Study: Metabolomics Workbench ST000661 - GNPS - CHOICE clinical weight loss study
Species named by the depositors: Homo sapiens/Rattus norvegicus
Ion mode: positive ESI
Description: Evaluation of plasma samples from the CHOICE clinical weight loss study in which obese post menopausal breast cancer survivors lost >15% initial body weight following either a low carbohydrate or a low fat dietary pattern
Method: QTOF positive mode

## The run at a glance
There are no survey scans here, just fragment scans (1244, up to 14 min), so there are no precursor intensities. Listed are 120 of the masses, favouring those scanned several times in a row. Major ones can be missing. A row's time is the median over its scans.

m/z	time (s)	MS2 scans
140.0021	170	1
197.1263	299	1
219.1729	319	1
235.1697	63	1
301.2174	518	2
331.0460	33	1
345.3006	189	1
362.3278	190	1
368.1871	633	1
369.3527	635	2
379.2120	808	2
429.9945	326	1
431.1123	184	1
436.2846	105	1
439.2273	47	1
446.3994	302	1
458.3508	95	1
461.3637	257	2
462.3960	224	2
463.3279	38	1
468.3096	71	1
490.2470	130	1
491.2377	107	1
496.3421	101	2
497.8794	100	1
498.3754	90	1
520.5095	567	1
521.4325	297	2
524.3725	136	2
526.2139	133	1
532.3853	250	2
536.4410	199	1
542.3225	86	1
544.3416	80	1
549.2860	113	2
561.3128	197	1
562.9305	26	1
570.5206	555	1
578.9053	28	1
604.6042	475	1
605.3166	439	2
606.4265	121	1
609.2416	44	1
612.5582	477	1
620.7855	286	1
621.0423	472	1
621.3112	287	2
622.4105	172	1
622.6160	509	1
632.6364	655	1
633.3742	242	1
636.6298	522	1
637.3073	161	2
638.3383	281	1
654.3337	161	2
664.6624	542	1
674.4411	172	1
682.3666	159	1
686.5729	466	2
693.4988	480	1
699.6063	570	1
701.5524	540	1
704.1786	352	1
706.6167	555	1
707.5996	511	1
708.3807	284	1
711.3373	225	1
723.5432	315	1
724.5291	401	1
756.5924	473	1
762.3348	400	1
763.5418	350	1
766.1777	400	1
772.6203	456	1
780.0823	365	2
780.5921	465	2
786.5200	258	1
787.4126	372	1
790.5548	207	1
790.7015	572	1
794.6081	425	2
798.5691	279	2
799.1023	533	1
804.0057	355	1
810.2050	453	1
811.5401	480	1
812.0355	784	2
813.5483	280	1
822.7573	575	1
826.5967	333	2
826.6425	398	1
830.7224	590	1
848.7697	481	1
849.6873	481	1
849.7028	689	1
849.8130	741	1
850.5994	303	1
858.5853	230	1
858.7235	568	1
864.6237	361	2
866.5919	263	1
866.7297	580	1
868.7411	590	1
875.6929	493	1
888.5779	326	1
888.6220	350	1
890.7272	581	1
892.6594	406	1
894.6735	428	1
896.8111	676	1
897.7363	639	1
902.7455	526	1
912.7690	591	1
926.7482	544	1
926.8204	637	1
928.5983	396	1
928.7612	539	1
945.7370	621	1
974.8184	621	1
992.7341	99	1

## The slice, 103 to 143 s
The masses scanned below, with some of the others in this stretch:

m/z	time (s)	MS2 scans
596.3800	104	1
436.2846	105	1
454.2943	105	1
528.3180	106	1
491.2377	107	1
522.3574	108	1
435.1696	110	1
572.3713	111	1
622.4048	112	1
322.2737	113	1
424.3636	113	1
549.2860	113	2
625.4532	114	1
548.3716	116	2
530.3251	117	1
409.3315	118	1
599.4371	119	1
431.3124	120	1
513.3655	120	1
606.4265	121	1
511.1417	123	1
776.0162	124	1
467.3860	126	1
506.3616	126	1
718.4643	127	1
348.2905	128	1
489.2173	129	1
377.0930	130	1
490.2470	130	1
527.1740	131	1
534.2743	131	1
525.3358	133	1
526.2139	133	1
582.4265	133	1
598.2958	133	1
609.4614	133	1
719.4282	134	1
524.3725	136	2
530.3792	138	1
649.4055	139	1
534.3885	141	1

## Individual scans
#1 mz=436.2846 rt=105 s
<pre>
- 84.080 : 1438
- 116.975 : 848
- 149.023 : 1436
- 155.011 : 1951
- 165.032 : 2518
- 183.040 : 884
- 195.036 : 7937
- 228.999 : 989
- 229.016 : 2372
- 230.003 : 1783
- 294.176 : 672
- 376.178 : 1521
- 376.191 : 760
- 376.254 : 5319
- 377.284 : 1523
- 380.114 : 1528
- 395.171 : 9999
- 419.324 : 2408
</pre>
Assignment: Ion formula probably C21H43NO6P+. Another ion of the same compound would help confirm this.

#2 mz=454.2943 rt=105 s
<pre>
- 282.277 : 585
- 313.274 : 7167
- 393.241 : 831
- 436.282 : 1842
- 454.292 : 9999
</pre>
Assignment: Fragments are those of a lysophosphatidylethanolamine. Mass fits LPE 16:0, C21H44NO7P, as [M+H]+.
Peak formulas, by exact mass: m/z 454.292 precursor | m/z 436.282 C21H43NO6P+ (loss of H2O) | m/z 393.241 C19H38O6P+ (loss of C2H7NO) | m/z 313.274 C19H37O3+ (loss of C2H8NO4P)

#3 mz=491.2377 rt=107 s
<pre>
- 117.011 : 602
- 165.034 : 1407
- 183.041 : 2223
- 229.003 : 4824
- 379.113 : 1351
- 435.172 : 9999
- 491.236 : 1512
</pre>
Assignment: Ion formula probably C23H41O7P2+. Class: Benzene and substituted derivatives.
Peak formulas, by exact mass: m/z 491.236 precursor | m/z 435.172 C19H33O7P2+ (loss of C4H8) | m/z 229.003 C5H11O6P2+

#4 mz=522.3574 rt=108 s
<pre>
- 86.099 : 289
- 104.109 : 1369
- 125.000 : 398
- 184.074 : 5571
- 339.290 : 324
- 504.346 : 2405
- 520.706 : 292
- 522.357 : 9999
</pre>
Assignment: Lipid: LPC 18:1 (C26H52NO7P, [M+H]+).
Peak formulas, by exact mass: m/z 522.357 precursor | m/z 504.346 C26H51NO6P+ (loss of H2O) | m/z 339.290 C21H39O3+ (loss of C5H14NO4P) | m/z 184.074 C5H15NO4P+ | m/z 125.000 C2H6O4P+

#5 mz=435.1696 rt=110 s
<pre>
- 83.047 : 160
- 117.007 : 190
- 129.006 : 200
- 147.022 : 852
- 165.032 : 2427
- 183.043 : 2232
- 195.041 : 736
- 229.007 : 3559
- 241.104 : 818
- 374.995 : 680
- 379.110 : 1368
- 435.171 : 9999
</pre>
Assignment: C19H33O7P2+; most likely C19H32O7P2 as [M+H]+. No structure assigned. Class: Benzene and substituted derivatives.
Candidates for C19H32O7P2 [M+H]+, with the chance of each: CC(C)(C)c1ccc(OP2OCC(CO)(COP(O)O)CO2)c(C(C)(C)C)c1 (in silico) 0.20 | something else 0.80
Peak formulas, by exact mass: m/z 435.171 precursor | m/z 379.110 C15H25O7P2+ (loss of C4H8) | m/z 165.032 C5H10O4P+

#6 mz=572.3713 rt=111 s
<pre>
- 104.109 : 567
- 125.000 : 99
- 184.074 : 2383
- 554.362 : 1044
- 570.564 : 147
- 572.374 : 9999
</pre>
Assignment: [M+H]+ of LPC 22:4, C30H54NO7P (rule-based lipid annotation).
Peak formulas, by exact mass: m/z 572.374 precursor | m/z 554.362 C30H53NO6P+ (loss of H2O) | m/z 184.074 C5H15NO4P+ | m/z 125.000 C2H6O4P+

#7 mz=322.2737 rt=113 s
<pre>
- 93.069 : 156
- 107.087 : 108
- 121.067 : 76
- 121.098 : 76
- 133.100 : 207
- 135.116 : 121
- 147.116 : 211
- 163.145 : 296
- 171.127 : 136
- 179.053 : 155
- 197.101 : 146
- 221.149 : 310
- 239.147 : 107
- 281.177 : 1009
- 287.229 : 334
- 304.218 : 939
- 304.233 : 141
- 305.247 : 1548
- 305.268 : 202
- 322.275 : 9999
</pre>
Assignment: Ion formula probably C20H36NO2+.

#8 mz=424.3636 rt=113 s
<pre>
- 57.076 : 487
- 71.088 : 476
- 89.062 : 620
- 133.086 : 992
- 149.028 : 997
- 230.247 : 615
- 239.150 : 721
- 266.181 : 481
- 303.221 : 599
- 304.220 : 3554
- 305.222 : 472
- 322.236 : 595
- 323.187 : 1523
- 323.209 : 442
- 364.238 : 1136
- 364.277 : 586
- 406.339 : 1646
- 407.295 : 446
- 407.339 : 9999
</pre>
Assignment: [M+NH4]+ of C22H46O6; probably Laureth-5, CCCCCCCCCCCCOCCOCCOCCOCCOCCO or a near isomer. Class: Organooxygen compounds. A better scan would help confirm this.
Peak formulas, by exact mass: m/z 407.339 C22H47O6+ (loss of NH3) | m/z 239.150 C10H23O6+ (loss of C12H27N)

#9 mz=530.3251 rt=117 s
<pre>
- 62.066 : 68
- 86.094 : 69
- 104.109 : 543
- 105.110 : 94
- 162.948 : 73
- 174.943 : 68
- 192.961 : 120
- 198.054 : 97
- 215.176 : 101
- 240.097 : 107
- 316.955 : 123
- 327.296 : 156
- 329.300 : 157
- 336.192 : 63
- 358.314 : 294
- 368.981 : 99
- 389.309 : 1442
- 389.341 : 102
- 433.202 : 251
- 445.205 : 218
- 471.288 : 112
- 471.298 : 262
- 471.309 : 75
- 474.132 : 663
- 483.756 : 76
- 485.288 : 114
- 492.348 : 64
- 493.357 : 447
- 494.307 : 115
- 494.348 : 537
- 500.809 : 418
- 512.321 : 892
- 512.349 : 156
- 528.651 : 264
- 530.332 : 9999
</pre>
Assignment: lysophosphatidylethanolamine; LPE 22:4; C27H48NO7P; [M+H]+.
Peak formulas, by exact mass: m/z 494.307 C27H45NO5P+ (loss of 2 H2O) | m/z 471.288 C25H44O6P+ (loss of C2H5NO) | m/z 389.341 C26H45O2+ (loss of CH4NO5P) | m/z 198.054 C5H13NO5P+ | m/z 174.943 C4O6P+

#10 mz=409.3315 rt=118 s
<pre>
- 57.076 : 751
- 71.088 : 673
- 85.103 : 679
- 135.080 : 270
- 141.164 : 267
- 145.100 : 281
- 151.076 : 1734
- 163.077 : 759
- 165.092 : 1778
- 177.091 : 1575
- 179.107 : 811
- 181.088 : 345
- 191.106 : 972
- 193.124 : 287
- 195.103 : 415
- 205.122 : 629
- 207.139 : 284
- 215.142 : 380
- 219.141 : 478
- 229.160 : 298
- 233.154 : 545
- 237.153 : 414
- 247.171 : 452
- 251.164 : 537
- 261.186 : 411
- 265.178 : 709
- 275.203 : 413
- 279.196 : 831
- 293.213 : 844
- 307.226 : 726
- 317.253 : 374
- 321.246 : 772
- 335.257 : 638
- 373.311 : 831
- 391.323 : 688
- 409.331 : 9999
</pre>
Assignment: Ion formula probably C25H45O4+. A better scan would help confirm this.
Peak formulas, by exact mass: m/z 409.331 precursor | m/z 391.323 C25H43O3+ (loss of H2O) | m/z 373.311 C25H41O2+ (loss of 2 H2O) | m/z 335.257 C21H35O3+ (loss of C4H10O) | m/z 293.213 C18H29O3+ (loss of C7H16O) | m/z 279.196 C17H27O3+ (loss of C8H18O) | m/z 251.164 C15H23O3+ (loss of C10H22O) | m/z 215.142 C15H19O+ | m/z 207.139 C13H19O2+ | m/z 205.122 C13H17O2+ | m/z 195.103 C11H15O3+ | m/z 193.124 C12H17O2+ | m/z 179.107 C11H15O2+ | m/z 177.091 C11H13O2+ | m/z 165.092 C10H13O2+ | m/z 151.076 C9H11O2+ | m/z 141.164 C10H21+ | m/z 135.080 C9H11O+

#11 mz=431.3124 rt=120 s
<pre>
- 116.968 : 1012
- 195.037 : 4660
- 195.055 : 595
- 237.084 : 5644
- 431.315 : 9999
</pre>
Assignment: Ion formula probably C25H44NaO4+. Another ion of the same compound would help confirm this. Some main peaks are unassigned, so the spectrum may be mixed.

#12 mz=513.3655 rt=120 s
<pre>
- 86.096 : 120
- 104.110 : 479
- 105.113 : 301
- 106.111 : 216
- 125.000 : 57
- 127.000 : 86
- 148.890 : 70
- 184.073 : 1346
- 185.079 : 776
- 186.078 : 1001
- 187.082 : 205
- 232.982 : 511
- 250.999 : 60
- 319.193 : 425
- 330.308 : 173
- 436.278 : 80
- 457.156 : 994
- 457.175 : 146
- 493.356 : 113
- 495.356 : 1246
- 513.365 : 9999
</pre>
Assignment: Precursor loses H2O to 495.356. Low-mass fragments fit 86.096 C5H12N+. No confident formula. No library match.

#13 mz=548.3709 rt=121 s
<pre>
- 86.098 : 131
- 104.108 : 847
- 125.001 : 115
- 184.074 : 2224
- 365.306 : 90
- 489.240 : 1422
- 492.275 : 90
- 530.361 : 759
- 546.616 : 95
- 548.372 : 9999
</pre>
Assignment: Fragments are those of a lysophosphatidylcholine. Mass fits LPC 20:2, C28H54NO7P, as [M+H]+.
Peak formulas, by exact mass: m/z 548.372 precursor | m/z 530.361 C28H53NO6P+ (loss of H2O) | m/z 365.306 C23H41O3+ (loss of C5H14NO4P) | m/z 184.074 C5H15NO4P+ | m/z 125.001 C2H6O4P+ | m/z 104.108 C5H14NO+

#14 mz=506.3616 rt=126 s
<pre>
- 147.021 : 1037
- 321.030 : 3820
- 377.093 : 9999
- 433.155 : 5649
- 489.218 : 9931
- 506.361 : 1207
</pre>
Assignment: Ion formula probably C26H53NO6P+. Some main peaks are unassigned, so the spectrum may be mixed.

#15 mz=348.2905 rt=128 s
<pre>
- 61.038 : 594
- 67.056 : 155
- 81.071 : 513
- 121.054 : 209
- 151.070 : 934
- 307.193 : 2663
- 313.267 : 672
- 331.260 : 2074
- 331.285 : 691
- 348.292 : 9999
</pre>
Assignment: Ion formula probably C22H38NO2+.

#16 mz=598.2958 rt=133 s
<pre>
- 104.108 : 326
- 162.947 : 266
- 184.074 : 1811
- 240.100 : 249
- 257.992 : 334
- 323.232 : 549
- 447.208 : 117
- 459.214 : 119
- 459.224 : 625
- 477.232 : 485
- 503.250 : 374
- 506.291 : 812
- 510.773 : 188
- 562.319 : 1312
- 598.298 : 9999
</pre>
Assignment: Precursor loses HCl to 562.319. Low-mass fragments fit 104.108 C5H14NO+. No confident formula. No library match.

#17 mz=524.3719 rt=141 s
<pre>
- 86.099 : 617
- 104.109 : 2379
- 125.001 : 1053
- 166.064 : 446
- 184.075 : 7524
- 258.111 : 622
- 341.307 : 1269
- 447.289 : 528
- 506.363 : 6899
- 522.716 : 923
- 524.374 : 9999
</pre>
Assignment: LPC 18:0, C26H54NO7P, [M+H]+ (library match). Class: lysophosphatidylcholine.
Peak formulas, by exact mass: m/z 524.374 precursor | m/z 506.363 C26H53NO6P+ (loss of H2O) | m/z 447.289 C23H44O6P+ | m/z 341.307 C21H41O3+ (loss of C5H14NO4P) | m/z 258.111 C8H21NO6P+ | m/z 184.075 C5H15NO4P+ | m/z 166.064 C5H13NO3P+ | m/z 125.001 C2H6O4P+

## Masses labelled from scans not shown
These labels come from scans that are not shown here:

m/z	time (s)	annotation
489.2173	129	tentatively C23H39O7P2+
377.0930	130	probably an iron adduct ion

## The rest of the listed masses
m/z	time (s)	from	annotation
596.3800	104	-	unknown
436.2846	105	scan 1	tentatively C21H43NO6P+
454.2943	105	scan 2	LPE 16:0, C21H44NO7P [M+H]+
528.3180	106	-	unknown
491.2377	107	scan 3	tentatively C23H41O7P2+
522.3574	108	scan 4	LPC 18:1, C26H52NO7P [M+H]+
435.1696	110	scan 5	probably C19H32O7P2 [M+H]+
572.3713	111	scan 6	LPC 22:4, C30H54NO7P [M+H]+
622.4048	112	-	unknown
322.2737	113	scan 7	tentatively C20H36NO2+
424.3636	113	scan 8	likely Laureth-5 or an isomer, C22H46O6 [M+NH4]+, usually a lab contaminant
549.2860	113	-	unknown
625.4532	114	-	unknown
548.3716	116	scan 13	LPC 20:2, C28H54NO7P [M+H]+
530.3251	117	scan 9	LPE 22:4, C27H48NO7P [M+H]+
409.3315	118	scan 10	tentatively C25H45O4+
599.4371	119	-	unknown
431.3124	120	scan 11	tentatively C25H44NaO4+ (the spectrum may be mixed)
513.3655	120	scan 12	unknown
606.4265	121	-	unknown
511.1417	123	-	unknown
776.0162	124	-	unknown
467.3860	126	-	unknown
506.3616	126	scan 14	tentatively C26H53NO6P+ (the spectrum may be mixed)
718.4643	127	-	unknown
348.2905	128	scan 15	tentatively C22H38NO2+
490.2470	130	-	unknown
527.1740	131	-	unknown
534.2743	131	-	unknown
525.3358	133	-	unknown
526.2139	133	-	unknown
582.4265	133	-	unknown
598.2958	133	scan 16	unknown
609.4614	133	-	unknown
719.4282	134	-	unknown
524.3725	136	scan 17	putatively LPC 18:0, C26H54NO7P [M+H]+
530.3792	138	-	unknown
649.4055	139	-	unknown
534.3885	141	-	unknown